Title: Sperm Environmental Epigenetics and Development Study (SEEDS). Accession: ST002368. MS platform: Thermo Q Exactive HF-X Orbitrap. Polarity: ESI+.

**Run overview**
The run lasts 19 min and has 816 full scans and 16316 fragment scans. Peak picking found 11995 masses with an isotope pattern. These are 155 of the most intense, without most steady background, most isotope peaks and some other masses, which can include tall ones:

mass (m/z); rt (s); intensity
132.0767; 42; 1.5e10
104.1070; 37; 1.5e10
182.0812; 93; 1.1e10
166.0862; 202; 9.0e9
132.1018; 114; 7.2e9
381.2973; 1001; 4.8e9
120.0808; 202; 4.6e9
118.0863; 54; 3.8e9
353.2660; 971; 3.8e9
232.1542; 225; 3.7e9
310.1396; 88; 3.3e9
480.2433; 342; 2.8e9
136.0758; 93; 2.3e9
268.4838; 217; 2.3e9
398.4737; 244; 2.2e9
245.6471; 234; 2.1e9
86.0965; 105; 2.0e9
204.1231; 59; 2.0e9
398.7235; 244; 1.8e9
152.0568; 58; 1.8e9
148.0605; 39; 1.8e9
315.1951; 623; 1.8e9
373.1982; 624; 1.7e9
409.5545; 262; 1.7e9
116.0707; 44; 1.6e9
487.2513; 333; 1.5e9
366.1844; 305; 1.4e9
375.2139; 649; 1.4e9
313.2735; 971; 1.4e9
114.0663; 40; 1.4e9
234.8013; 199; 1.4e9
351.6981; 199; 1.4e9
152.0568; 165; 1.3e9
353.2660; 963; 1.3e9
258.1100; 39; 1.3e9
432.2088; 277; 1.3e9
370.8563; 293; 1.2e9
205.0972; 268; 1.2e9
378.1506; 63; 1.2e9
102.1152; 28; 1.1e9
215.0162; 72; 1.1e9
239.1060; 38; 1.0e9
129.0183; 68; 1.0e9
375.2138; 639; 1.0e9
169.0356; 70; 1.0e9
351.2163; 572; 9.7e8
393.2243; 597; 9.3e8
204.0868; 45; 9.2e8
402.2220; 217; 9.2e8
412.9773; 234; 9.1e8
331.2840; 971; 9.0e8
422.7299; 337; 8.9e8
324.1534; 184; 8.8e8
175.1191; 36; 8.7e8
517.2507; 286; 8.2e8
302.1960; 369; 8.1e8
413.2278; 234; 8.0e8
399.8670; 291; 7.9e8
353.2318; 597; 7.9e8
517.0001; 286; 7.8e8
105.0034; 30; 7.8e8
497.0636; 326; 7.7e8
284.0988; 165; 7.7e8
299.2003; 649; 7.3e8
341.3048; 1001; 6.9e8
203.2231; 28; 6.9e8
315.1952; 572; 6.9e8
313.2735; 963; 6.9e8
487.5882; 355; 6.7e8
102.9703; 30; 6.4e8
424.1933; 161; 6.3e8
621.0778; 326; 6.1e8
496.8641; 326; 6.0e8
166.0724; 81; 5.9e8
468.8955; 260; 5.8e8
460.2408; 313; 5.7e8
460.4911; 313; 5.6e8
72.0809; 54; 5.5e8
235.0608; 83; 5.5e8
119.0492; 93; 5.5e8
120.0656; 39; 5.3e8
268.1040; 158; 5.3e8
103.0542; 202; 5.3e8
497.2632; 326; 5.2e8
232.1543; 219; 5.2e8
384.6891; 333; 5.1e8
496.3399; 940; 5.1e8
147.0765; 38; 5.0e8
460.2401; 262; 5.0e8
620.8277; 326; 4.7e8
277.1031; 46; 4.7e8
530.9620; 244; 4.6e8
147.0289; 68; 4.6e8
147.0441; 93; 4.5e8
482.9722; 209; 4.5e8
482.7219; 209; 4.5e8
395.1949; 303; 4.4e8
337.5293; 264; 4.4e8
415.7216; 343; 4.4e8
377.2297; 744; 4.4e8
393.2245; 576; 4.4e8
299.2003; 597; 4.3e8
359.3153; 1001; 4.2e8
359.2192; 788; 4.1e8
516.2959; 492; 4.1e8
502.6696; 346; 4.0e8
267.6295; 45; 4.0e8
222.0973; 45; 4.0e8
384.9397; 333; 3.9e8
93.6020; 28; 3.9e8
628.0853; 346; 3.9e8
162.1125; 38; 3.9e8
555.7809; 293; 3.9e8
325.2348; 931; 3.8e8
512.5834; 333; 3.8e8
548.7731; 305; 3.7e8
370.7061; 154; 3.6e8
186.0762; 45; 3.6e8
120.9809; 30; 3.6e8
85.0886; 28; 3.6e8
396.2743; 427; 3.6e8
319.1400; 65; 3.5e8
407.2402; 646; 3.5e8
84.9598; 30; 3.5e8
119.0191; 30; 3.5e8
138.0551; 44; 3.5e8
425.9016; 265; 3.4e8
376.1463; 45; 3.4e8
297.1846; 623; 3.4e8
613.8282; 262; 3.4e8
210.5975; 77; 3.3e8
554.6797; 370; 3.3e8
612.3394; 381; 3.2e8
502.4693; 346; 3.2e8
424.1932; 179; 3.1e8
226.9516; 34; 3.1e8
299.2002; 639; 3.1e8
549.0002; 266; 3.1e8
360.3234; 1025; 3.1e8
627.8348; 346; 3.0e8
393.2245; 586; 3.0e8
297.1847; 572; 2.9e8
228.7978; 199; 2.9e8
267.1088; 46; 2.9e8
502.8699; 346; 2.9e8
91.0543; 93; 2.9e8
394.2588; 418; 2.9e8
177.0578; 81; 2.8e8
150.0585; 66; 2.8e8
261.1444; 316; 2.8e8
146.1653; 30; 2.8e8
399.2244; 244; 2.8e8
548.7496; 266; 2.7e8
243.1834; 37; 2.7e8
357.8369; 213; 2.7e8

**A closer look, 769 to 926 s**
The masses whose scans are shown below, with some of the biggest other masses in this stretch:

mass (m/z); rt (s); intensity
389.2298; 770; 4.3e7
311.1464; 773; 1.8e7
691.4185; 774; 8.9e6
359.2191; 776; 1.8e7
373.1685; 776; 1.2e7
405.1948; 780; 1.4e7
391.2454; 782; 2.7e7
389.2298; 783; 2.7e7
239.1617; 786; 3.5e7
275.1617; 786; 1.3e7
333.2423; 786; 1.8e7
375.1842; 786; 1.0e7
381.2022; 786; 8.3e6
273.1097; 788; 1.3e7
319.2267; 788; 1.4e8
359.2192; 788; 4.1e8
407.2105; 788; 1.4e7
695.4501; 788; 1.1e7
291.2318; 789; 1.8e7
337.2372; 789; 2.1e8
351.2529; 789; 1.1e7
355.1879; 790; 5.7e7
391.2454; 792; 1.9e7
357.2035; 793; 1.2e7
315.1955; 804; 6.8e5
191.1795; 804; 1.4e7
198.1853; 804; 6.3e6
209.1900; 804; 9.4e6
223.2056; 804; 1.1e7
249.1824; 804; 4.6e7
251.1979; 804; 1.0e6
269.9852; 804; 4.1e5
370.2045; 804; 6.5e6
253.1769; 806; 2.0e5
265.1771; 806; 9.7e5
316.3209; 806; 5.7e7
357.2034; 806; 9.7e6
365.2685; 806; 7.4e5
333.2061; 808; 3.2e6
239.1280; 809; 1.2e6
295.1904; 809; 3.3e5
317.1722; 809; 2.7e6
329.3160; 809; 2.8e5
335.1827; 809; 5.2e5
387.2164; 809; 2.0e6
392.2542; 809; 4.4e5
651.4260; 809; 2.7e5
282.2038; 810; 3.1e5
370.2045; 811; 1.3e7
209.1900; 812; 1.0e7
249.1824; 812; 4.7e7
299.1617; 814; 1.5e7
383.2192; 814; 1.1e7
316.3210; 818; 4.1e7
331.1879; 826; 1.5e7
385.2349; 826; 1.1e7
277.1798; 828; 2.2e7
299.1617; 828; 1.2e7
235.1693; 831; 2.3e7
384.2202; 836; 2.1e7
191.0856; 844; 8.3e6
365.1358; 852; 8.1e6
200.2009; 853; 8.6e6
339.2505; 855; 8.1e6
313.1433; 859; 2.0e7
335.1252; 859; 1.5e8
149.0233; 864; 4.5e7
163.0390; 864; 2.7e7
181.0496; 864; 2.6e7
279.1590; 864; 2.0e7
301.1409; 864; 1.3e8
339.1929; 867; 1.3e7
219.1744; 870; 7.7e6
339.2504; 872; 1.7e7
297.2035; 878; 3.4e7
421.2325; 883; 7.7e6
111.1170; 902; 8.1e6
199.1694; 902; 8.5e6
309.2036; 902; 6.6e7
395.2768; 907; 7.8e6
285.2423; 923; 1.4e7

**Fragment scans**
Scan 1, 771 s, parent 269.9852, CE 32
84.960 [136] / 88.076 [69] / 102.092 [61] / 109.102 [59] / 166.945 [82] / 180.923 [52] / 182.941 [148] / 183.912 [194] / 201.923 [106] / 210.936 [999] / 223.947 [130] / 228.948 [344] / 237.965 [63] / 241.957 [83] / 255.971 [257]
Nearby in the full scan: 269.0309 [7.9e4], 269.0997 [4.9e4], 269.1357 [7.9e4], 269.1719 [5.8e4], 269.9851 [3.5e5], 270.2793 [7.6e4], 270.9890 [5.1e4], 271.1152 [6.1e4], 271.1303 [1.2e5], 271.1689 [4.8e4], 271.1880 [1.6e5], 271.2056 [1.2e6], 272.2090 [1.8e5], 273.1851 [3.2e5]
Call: Likely inorganic or metal-containing ion. Estimated probability 0.80.

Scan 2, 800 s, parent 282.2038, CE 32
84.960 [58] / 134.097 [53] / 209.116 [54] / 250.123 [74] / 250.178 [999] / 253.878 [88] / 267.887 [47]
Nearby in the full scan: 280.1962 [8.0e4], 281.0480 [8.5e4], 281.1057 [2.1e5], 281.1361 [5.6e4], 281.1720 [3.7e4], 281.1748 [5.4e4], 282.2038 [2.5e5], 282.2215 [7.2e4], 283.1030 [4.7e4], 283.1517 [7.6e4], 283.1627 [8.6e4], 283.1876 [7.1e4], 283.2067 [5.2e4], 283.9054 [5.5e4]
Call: Precursor loses CH4O to 250.178.

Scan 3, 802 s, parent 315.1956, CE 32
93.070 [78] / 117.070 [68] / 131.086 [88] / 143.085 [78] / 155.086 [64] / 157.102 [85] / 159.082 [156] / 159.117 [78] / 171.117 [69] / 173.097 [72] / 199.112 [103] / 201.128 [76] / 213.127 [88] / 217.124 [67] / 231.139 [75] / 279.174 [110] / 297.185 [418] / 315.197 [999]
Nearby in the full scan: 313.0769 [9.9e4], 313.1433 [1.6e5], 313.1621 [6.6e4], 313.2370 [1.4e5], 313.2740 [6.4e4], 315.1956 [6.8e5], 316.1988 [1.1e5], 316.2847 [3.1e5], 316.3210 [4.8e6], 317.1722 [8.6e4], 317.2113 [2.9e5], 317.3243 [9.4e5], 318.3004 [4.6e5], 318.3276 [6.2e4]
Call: The ion is C20H27O3+. Estimated probability 1.00.
Annotated peaks:
  93.070 = C7H9+
  117.070 = C9H9+
  131.086 = C10H11+
  143.085 = C11H11+
  155.086 = C12H11+
  157.102 = C12H13+
  159.117 = C12H15+
  171.117 = C13H15+
  173.097 = C12H13O+
  199.112 = C14H15O+
  201.128 = C14H17O+
  213.127 = C15H17O+
  231.139 = C15H19O2+ loss of C5H8O
  279.174 = C20H23O+ loss of 2 H2O
  297.185 = C20H25O2+ loss of H2O
  315.197 = C20H27O3+ precursor
Chance of each structure for C20H28O4 [M+H-H2O]+:
  PGB3 (LMFA03010141), CCC=CCC(O)C=CC1=C(CC=CCCCC(=O)O)C(=O)CC1, p=15%
  none of these, p=85%

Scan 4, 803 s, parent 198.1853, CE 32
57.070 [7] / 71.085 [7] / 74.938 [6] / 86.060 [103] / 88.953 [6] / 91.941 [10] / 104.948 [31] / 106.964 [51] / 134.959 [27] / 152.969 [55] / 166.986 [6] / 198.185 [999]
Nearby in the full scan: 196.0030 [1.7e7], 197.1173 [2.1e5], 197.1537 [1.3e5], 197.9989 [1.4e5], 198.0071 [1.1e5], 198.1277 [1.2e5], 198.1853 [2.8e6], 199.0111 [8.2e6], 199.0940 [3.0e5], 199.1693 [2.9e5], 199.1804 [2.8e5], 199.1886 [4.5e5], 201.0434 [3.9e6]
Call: Likely inorganic or metal-containing ion. Estimated probability 0.80.

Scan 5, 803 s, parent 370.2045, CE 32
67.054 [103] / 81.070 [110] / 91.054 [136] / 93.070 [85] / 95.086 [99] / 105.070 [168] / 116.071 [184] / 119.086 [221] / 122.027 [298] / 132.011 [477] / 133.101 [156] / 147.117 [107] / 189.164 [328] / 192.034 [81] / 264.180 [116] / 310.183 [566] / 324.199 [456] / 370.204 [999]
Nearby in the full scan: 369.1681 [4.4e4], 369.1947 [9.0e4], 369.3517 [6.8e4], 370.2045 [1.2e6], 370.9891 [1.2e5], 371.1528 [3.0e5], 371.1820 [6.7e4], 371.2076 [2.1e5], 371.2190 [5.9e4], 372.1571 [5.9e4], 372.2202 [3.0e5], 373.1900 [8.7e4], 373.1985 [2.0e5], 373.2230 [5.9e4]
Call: Tentative composition C19H32NO4S+. Estimated probability 0.62.
Annotated peaks:
  67.054 = C5H7+
  81.070 = C6H9+
  91.054 = C7H7+
  93.070 = C7H9+
  95.086 = C7H11+
  105.070 = C8H9+
  116.071 = C5H10NO2+
  119.086 = C9H11+
  122.027 = C3H8NO2S+
  132.011 = C4H6NO2S+
  133.101 = C10H13+
  147.117 = C11H15+
  189.164 = C14H21+
  192.034 = C6H10NO4S+
  310.183 = C17H28NO2S+ loss of C2H4O2
  324.199 = C18H30NO2S+ loss of CH2O2
  370.204 = C19H32NO4S+ precursor

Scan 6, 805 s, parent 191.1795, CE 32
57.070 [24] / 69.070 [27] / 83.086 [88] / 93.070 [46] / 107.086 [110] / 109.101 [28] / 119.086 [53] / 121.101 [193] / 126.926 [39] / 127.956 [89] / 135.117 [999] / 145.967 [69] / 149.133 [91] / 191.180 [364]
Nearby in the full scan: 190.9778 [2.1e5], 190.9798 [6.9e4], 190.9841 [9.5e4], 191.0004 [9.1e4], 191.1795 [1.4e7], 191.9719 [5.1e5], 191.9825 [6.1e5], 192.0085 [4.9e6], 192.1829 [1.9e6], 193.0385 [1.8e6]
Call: The ion is C14H23+. Estimated probability 1.00.
Annotated peaks:
  83.086 = C6H11+
  93.070 = C7H9+ loss of C7H14
  107.086 = C8H11+ loss of C6H12
  119.086 = C9H11+ loss of C5H12
  121.101 = C9H13+ loss of C5H10
  135.117 = C10H15+ loss of C4H8
  149.133 = C11H17+ loss of C3H6
  191.180 = C14H23+ precursor

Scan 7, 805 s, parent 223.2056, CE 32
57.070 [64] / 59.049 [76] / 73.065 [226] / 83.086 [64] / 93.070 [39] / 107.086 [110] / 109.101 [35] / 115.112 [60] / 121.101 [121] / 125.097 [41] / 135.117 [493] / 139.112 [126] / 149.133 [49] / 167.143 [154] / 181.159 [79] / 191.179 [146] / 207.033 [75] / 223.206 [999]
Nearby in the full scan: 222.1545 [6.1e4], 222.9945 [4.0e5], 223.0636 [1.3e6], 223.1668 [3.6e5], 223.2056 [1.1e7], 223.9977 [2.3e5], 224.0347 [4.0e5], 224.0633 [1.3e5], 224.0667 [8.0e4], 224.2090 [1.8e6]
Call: The ion is C15H27O+. Estimated probability 1.00.
Annotated peaks:
  57.070 = C4H9+
  59.049 = C3H7O+
  73.065 = C4H9O+
  83.086 = C6H11+
  93.070 = C7H9+
  107.086 = C8H11+
  109.101 = C8H13+
  115.112 = C7H15O+
  121.101 = C9H13+
  135.117 = C10H15+ loss of C5H12O
  139.112 = C9H15O+ loss of C6H12
  149.133 = C11H17+ loss of C4H10O
  167.143 = C11H19O+ loss of C4H8
  181.159 = C12H21O+ loss of C3H6
  191.179 = C14H23+ loss of CH4O
  223.206 = C15H27O+ precursor

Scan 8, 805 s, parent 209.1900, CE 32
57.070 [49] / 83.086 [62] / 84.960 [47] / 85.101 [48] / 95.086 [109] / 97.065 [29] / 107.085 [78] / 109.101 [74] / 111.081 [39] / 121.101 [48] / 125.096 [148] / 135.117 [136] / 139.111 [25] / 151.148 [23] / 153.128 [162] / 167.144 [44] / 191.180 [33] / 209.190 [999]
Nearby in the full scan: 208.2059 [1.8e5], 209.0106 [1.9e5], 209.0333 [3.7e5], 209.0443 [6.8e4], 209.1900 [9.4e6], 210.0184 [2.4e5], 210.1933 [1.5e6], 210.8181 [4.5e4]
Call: The ion is C14H25O+. Estimated probability 1.00.
Annotated peaks:
  57.070 = C4H9+
  83.086 = C6H11+
  85.101 = C6H13+
  95.086 = C7H11+
  97.065 = C6H9O+
  107.085 = C8H11+
  109.101 = C8H13+
  111.081 = C7H11O+ loss of C7H14
  121.101 = C9H13+ loss of C5H12O
  125.096 = C8H13O+ loss of C6H12
  135.117 = C10H15+ loss of C4H10O
  139.111 = C9H15O+ loss of C5H10
  151.148 = C11H19+ loss of C3H6O
  153.128 = C10H17O+ loss of C4H8
  167.144 = C11H19O+ loss of C3H6
  191.180 = C14H23+ loss of H2O
  209.190 = C14H25O+ precursor

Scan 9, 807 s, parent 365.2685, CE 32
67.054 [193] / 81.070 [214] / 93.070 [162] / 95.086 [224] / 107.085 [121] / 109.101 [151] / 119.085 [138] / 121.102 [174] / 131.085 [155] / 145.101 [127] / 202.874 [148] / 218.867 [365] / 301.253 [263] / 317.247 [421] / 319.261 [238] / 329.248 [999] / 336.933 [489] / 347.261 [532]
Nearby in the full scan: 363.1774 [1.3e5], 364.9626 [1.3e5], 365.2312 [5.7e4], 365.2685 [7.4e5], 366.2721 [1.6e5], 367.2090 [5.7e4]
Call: The ion is C22H37O4+. Estimated probability 1.00.
Annotated peaks:
  67.054 = C5H7+
  81.070 = C6H9+
  93.070 = C7H9+
  95.086 = C7H11+
  107.085 = C8H11+
  109.101 = C8H13+
  119.085 = C9H11+
  121.102 = C9H13+
  131.085 = C10H11+
  145.101 = C11H13+
  301.253 = C21H33O+ loss of CH2O2 + H2O
  317.247 = C21H33O2+ loss of CH4O2
  329.248 = C22H33O2+ loss of 2 H2O

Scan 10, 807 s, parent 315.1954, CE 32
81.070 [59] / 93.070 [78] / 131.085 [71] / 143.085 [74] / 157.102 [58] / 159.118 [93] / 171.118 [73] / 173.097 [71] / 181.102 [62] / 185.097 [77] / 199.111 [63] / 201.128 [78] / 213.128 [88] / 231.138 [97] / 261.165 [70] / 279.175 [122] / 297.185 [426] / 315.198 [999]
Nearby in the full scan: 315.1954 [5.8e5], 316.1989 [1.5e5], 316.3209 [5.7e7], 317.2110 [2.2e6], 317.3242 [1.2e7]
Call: The ion is C20H27O3+. Estimated probability 1.00.
Annotated peaks:
  81.070 = C6H9+
  93.070 = C7H9+
  131.085 = C10H11+
  143.085 = C11H11+
  157.102 = C12H13+
  159.118 = C12H15+
  173.097 = C12H13O+
  185.097 = C13H13O+
  199.111 = C14H15O+
  201.128 = C14H17O+
  213.128 = C15H17O+
  231.138 = C15H19O2+ loss of C5H8O
  279.175 = C20H23O+ loss of 2 H2O
  297.185 = C20H25O2+ loss of H2O
  315.198 = C20H27O3+ precursor

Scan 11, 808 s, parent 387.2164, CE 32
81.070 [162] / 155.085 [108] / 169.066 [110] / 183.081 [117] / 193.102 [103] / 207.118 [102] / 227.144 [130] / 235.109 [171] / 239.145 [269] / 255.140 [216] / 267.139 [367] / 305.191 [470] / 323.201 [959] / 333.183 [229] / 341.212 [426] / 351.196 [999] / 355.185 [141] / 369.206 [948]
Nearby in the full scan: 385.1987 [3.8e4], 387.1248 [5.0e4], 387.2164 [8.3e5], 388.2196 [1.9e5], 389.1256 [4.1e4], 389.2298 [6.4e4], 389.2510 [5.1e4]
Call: The ion is C23H31O5+. Estimated probability 0.99.
Annotated peaks:
  81.070 = C6H9+
  155.085 = C12H11+
  169.066 = C12H9O+
  183.081 = C13H11O+
  193.102 = C15H13+
  207.118 = C16H15+
  227.144 = C16H19O+
  267.139 = C18H19O2+
  305.191 = C22H25O+
  323.201 = C22H27O2+ loss of CH2O2 + H2O
  341.212 = C22H29O3+ loss of CH2O2
  351.196 = C23H27O3+ loss of 2 H2O
  369.206 = C23H29O4+ loss of H2O

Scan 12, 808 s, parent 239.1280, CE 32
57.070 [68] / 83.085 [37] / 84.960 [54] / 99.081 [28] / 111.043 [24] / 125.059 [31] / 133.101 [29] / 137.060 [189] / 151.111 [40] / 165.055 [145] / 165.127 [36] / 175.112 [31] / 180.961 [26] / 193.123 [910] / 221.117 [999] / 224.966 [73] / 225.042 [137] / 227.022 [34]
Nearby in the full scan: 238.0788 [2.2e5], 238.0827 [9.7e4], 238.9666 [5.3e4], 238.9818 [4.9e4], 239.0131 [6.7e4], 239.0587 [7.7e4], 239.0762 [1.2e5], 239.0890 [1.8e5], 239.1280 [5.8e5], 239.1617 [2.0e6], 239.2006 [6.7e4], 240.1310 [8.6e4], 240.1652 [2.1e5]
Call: Ion C13H19O4+, likely [M+H]+ of C13H18O4; structure open. Estimated probability 0.96.
Annotated peaks:
  57.070 = C4H9+
  137.060 = C8H9O2+
  151.111 = C10H15O+ loss of C3H4O3
  165.055 = C9H9O3+ loss of C4H10O
  193.123 = C12H17O2+ loss of CH2O2
  221.117 = C13H17O3+ loss of H2O

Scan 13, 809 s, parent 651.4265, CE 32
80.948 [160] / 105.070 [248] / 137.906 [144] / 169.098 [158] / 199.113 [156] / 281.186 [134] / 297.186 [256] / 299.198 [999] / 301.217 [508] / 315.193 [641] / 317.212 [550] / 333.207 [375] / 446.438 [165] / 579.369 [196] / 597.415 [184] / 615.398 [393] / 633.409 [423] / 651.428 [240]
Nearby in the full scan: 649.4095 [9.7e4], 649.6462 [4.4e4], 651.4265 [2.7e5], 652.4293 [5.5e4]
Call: Tentative composition C40H59O7+. Another ion of the same compound would help confirm this.

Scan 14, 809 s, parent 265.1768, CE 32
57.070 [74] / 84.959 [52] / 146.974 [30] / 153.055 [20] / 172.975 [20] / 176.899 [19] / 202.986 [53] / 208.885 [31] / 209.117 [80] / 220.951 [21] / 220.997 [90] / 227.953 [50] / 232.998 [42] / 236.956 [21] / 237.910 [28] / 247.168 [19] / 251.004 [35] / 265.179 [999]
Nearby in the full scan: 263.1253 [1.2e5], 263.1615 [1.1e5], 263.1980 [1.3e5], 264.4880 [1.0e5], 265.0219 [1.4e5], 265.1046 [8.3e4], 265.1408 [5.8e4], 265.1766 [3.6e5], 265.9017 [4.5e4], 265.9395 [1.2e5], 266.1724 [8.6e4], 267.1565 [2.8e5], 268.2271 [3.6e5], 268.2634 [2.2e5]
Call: Tentative composition C14H26NaO3+. Another ion of the same compound would help confirm this. The spectrum may be mixed.

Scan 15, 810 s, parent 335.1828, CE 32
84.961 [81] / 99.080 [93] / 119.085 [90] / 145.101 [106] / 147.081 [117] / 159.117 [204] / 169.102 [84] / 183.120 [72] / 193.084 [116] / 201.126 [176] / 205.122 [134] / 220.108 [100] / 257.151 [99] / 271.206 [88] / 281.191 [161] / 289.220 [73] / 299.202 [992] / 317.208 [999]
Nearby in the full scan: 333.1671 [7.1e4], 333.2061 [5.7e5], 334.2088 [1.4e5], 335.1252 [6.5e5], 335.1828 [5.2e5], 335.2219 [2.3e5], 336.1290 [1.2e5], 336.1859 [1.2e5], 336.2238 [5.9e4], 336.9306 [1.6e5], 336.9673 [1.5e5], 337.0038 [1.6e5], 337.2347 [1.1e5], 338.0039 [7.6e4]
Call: Fragments with one fitting formula: 169.102 C13H13+, 159.117 C12H15+, 145.101 C11H13+, 99.080 C6H11O+. The spectrum may be mixed.

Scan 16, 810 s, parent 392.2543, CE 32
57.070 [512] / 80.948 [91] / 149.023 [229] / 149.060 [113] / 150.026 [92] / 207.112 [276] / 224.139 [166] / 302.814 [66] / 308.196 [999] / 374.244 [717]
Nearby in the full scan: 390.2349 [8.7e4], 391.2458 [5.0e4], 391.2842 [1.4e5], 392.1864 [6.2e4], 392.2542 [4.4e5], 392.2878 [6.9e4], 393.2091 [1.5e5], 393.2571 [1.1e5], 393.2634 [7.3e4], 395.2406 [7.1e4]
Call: Ion C21H34N3O4+, likely [M+H]+ of C21H33N3O4; structure open. Estimated probability 0.74.
Annotated peaks:
  57.070 = C4H9+
  149.023 = C8H5O3+
  149.060 = C9H9O2+
  224.139 = C11H18N3O2+
  308.196 = C16H26N3O3+ loss of C5H8O
  374.244 = C21H32N3O3+ loss of H2O
Chance of each structure for C21H33N3O4 [M+H]+:
  CC(C)(C)C(=O)Nc1cc(NC(=O)C(C)(C)C)c(O)c(NC(=O)C(C)(C)C)c1 (in silico), p=19%
  none of these, p=81%

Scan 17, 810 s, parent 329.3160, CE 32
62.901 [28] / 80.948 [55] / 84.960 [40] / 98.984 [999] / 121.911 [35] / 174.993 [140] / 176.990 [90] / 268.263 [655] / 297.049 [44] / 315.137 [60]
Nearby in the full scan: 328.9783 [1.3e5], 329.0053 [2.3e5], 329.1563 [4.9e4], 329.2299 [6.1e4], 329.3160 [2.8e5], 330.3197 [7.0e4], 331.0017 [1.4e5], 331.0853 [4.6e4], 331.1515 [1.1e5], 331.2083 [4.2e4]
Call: Ion C19H41N2O2+, likely [M+H]+ of C19H40N2O2; structure open. Some main peaks are unassigned, so the spectrum may be mixed. The spectrum may be mixed.

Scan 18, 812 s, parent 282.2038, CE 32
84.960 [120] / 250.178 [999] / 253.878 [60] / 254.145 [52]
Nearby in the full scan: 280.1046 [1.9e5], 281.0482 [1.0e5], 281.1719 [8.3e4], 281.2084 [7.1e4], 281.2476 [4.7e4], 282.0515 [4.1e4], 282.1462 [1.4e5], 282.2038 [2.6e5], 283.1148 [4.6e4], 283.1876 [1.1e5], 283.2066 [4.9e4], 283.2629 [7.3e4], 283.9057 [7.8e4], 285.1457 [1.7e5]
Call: Tentative composition C14H29NNaO3+. This scan alone may not settle the call. Estimated probability 0.78.
Annotated peaks:
  250.178 = C13H25NNaO2+ loss of CH4O

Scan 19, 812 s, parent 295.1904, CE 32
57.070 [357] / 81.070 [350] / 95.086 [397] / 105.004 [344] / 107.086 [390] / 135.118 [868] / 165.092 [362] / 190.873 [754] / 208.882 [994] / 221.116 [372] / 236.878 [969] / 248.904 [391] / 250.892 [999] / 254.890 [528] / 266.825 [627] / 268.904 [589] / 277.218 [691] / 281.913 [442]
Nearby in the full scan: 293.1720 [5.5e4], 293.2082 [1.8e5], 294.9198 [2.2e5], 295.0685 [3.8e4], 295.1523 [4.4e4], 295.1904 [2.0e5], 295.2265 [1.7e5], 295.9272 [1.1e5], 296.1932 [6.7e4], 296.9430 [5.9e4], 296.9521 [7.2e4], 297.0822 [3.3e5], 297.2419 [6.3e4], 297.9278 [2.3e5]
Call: Tentative composition C17H27O4+. This spectrum alone may not be enough to confirm it. Some main peaks are unassigned, so the spectrum may be mixed. The spectrum may be mixed.

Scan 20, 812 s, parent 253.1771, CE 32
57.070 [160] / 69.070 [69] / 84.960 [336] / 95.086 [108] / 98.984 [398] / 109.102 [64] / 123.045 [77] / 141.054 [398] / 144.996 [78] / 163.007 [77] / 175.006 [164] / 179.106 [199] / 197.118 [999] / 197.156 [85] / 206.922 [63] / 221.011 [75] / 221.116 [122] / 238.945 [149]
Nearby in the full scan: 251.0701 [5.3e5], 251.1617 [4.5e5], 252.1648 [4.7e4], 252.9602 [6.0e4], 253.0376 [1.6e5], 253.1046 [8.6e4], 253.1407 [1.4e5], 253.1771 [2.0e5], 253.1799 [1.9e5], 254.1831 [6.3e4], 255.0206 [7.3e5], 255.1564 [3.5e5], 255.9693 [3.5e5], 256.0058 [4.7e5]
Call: Fragments with one fitting formula: 69.070 C5H9+, 57.070 C4H9+. The spectrum may be mixed.

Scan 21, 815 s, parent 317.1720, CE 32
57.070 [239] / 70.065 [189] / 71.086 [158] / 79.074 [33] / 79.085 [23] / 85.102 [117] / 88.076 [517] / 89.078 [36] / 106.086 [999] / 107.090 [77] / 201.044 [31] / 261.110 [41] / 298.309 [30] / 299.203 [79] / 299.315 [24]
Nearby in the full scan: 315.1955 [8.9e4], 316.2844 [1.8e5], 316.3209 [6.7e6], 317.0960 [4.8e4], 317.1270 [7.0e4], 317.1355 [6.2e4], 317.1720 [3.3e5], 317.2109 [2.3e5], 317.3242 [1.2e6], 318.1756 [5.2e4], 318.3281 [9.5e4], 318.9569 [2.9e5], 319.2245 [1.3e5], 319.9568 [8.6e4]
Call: Fragments with one fitting formula: 106.086 C4H12NO2+, 88.076 C4H10NO+, 85.102 C6H13+, 71.086 C5H11+, 70.065 C4H8N+, 57.070 C4H9+. Often a marker: 70.065 (proline immonium); isomers are possible. The spectrum may be mixed.

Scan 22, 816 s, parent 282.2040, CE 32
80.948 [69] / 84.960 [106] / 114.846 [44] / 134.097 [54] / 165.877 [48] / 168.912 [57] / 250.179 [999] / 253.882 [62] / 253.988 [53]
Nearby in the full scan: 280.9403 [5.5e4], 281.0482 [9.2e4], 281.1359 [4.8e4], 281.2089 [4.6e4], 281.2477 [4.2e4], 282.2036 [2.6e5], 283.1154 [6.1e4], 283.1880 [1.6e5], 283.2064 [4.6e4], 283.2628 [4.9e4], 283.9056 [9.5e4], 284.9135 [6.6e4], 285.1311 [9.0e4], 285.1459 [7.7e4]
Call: Tentative composition C14H29NNaO3+. This scan alone may not settle the call. Estimated probability 0.78.
Annotated peaks:
  134.097 = C9H12N+
  250.179 = C13H25NNaO2+ loss of CH4O

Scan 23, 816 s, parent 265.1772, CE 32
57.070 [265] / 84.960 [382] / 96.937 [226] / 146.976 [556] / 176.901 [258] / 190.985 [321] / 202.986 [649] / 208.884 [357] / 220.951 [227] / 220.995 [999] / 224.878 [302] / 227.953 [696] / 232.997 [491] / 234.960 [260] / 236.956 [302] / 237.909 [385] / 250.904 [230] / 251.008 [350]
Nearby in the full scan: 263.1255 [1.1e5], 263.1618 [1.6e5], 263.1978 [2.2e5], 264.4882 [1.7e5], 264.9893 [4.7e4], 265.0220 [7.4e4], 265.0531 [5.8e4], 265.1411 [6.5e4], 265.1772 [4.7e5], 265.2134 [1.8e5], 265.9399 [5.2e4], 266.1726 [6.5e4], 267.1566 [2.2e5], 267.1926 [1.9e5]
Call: Fragments with one fitting formula: 57.070 C4H9+. The spectrum may be mixed.

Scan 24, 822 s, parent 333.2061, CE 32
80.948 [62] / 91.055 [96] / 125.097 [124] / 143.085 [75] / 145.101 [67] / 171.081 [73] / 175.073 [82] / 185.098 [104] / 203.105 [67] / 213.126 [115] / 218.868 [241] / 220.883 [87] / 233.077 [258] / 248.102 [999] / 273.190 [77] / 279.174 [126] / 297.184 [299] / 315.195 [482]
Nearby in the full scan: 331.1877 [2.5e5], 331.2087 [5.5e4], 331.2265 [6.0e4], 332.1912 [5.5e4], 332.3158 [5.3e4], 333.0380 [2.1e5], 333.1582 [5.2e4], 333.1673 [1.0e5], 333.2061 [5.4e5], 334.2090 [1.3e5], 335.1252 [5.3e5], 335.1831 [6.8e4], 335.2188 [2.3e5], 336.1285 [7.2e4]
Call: Precursor loses H2O to 315.195, 3 H2O to 279.174. Fragments with one fitting formula: 145.101 C11H13+, 143.085 C11H11+, 125.097 C8H13O+, 91.055 C7H7+.

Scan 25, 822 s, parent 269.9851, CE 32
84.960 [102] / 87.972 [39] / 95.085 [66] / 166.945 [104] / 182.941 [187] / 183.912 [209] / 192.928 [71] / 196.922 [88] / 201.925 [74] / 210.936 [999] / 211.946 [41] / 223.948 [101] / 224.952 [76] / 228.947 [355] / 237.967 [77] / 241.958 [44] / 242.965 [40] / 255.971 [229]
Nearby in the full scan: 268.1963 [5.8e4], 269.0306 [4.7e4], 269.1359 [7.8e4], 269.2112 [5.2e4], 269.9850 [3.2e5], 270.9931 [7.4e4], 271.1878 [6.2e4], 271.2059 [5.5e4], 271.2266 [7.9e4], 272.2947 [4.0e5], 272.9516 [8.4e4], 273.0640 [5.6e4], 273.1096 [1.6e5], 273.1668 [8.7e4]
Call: Likely inorganic or metal-containing ion. Estimated probability 0.80.

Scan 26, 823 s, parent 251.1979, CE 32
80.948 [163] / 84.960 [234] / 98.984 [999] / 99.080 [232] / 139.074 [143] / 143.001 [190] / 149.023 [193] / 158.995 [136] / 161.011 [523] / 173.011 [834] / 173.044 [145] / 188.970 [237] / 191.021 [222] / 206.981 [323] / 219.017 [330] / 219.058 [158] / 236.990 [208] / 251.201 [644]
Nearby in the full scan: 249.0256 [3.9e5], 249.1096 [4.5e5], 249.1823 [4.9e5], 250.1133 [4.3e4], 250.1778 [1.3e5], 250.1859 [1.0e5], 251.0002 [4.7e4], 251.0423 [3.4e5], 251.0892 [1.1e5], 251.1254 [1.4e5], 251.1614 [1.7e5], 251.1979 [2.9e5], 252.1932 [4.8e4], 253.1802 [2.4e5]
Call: Fragments with one fitting formula: 99.080 C6H11O+. The spectrum may be mixed.

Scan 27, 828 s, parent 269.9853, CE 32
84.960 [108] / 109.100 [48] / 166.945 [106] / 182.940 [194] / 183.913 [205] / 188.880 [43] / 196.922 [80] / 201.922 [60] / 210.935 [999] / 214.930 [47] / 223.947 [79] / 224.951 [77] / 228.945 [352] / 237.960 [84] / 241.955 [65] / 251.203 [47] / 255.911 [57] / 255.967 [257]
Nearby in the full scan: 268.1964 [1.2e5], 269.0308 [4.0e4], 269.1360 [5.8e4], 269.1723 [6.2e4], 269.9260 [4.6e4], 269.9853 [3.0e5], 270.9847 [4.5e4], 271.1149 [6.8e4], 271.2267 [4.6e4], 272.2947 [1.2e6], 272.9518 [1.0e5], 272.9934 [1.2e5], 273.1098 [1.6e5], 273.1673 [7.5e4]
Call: Likely inorganic or metal-containing ion. Estimated probability 0.80.

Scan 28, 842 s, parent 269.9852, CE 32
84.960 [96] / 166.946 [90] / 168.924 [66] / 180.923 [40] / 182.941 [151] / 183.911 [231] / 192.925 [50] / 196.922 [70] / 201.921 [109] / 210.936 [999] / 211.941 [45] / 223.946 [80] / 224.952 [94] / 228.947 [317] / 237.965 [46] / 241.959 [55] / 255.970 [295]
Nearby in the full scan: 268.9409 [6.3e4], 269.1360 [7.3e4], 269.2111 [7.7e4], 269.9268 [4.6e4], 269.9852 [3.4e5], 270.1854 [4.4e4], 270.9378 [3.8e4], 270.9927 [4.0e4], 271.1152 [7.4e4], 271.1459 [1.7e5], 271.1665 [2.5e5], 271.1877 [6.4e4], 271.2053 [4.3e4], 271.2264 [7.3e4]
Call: Likely inorganic or metal-containing ion. Estimated probability 0.80.

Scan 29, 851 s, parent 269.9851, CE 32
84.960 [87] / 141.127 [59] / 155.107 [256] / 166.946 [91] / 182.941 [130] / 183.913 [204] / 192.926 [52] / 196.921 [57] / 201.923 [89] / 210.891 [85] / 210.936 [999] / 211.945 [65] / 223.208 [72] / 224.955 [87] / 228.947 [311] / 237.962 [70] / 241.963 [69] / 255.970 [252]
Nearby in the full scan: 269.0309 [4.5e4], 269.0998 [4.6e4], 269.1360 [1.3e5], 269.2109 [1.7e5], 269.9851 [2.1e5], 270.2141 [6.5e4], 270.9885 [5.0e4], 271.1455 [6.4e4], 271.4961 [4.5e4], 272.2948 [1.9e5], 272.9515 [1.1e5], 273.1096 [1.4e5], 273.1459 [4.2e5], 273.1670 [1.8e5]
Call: Likely inorganic or metal-containing ion. Estimated probability 0.80.

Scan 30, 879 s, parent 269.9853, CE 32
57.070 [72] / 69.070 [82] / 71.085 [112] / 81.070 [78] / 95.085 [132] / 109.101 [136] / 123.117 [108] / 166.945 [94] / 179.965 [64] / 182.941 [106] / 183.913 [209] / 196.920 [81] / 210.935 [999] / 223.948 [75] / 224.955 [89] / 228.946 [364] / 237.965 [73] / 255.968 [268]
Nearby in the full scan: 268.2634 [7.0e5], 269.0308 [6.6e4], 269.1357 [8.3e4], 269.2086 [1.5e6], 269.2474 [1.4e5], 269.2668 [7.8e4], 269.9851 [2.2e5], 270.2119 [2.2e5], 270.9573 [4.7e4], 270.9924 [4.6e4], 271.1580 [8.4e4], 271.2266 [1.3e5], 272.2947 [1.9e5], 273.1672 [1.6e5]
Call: Likely inorganic or metal-containing ion. Estimated probability 0.80. The spectrum may be mixed.

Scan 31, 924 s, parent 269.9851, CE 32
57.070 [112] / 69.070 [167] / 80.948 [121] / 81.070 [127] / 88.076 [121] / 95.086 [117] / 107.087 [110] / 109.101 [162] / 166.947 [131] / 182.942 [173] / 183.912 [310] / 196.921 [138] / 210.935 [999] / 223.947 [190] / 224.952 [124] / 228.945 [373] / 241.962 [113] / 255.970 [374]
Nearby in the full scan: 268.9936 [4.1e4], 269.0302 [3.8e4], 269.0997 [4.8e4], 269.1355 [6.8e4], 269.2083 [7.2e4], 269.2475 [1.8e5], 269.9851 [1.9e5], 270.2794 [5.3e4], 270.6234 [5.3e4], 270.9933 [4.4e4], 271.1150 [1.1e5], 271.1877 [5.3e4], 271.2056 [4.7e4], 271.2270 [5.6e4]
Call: Likely inorganic or metal-containing ion. Estimated probability 0.80. The spectrum may be mixed.

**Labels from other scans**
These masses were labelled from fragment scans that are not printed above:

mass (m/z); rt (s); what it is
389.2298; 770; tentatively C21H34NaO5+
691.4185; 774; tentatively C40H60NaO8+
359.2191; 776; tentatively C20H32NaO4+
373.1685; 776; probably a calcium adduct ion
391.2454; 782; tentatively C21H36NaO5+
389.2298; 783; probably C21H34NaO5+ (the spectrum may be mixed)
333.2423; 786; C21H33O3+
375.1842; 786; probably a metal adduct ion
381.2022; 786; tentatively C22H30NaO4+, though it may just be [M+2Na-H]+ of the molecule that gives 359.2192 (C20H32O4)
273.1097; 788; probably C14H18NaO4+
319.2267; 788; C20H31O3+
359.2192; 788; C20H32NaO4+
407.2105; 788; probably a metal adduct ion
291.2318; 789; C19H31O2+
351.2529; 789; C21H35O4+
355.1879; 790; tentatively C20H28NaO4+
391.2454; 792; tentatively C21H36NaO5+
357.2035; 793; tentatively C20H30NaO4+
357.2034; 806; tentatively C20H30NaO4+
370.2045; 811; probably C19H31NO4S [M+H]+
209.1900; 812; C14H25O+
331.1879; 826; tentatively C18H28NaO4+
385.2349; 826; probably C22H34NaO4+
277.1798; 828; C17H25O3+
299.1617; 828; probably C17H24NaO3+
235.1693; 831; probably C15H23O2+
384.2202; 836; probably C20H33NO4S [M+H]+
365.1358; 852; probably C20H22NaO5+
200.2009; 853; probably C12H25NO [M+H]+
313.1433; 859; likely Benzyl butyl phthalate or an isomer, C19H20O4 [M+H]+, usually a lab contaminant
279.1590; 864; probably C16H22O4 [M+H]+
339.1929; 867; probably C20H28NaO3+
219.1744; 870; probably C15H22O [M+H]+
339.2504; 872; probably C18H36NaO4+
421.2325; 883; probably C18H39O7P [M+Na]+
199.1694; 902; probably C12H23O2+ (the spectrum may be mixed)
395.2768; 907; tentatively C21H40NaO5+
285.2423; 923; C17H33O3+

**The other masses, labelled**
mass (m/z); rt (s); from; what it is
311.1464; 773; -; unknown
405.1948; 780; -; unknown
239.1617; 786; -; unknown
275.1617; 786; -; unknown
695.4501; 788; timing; probably [2M+Na]+ of the molecule that gives 359.2192 (C20H32O4)
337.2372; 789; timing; probably [M+H]+ of the molecule that gives 359.2192 (C20H32O4)
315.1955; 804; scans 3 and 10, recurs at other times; C20H27O3+ (perhaps background, or a peak's tail)
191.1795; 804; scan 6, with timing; C14H23+, probably an in-source fragment of the molecule that gives 209.1900 (C14H25O+)
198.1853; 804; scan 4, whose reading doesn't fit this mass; unknown
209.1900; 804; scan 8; C14H25O+
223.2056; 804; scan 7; C15H27O+
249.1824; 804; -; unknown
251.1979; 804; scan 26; unknown
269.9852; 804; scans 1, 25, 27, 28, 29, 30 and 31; probably an inorganic or metal-containing ion
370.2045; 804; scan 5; tentatively C19H32NO4S+
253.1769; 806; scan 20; unknown
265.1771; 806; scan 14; tentatively C14H26NaO3+ (the spectrum may be mixed)
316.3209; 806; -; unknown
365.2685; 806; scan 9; C22H37O4+
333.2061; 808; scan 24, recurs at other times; unknown (perhaps background, or a peak's tail)
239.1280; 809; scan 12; probably C13H18O4 [M+H]+
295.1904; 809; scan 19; tentatively C17H27O4+ (the spectrum may be mixed)
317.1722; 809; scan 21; unknown
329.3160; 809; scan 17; probably C19H40N2O2 [M+H]+ (the spectrum may be mixed)
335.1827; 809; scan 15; unknown
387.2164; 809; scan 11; C23H31O5+
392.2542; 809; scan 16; probably C21H33N3O4 [M+H]+
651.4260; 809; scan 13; tentatively C40H59O7+
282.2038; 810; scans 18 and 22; tentatively C14H29NNaO3+
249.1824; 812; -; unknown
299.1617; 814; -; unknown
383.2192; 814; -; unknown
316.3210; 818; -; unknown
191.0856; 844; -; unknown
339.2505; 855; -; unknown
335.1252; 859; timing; probably [M+Na]+ of the molecule that gives 313.1433 (likely Benzyl butyl phthalate or an isomer), usually a lab contaminant
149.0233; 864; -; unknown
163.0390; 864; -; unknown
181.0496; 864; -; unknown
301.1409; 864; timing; probably [M+Na]+ of the molecule that gives 279.1590 (C16H22O4)
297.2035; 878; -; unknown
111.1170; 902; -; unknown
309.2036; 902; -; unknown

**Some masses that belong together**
- At 788 s, 3 masses probably come from one molecule, C20H32O4: 359.2192 [M+Na]+, 337.2372 [M+H]+ and 695.4501 [2M+Na]+.
- At 859 s, 2 masses probably come from one molecule, likely Benzyl butyl phthalate or an isomer (C19H20O4), usually a lab contaminant: 313.1433 [M+H]+ and 335.1252 [M+Na]+.
- At 864 s, 2 masses probably come from one molecule, C16H22O4: 279.1590 [M+H]+ and 301.1409 [M+Na]+.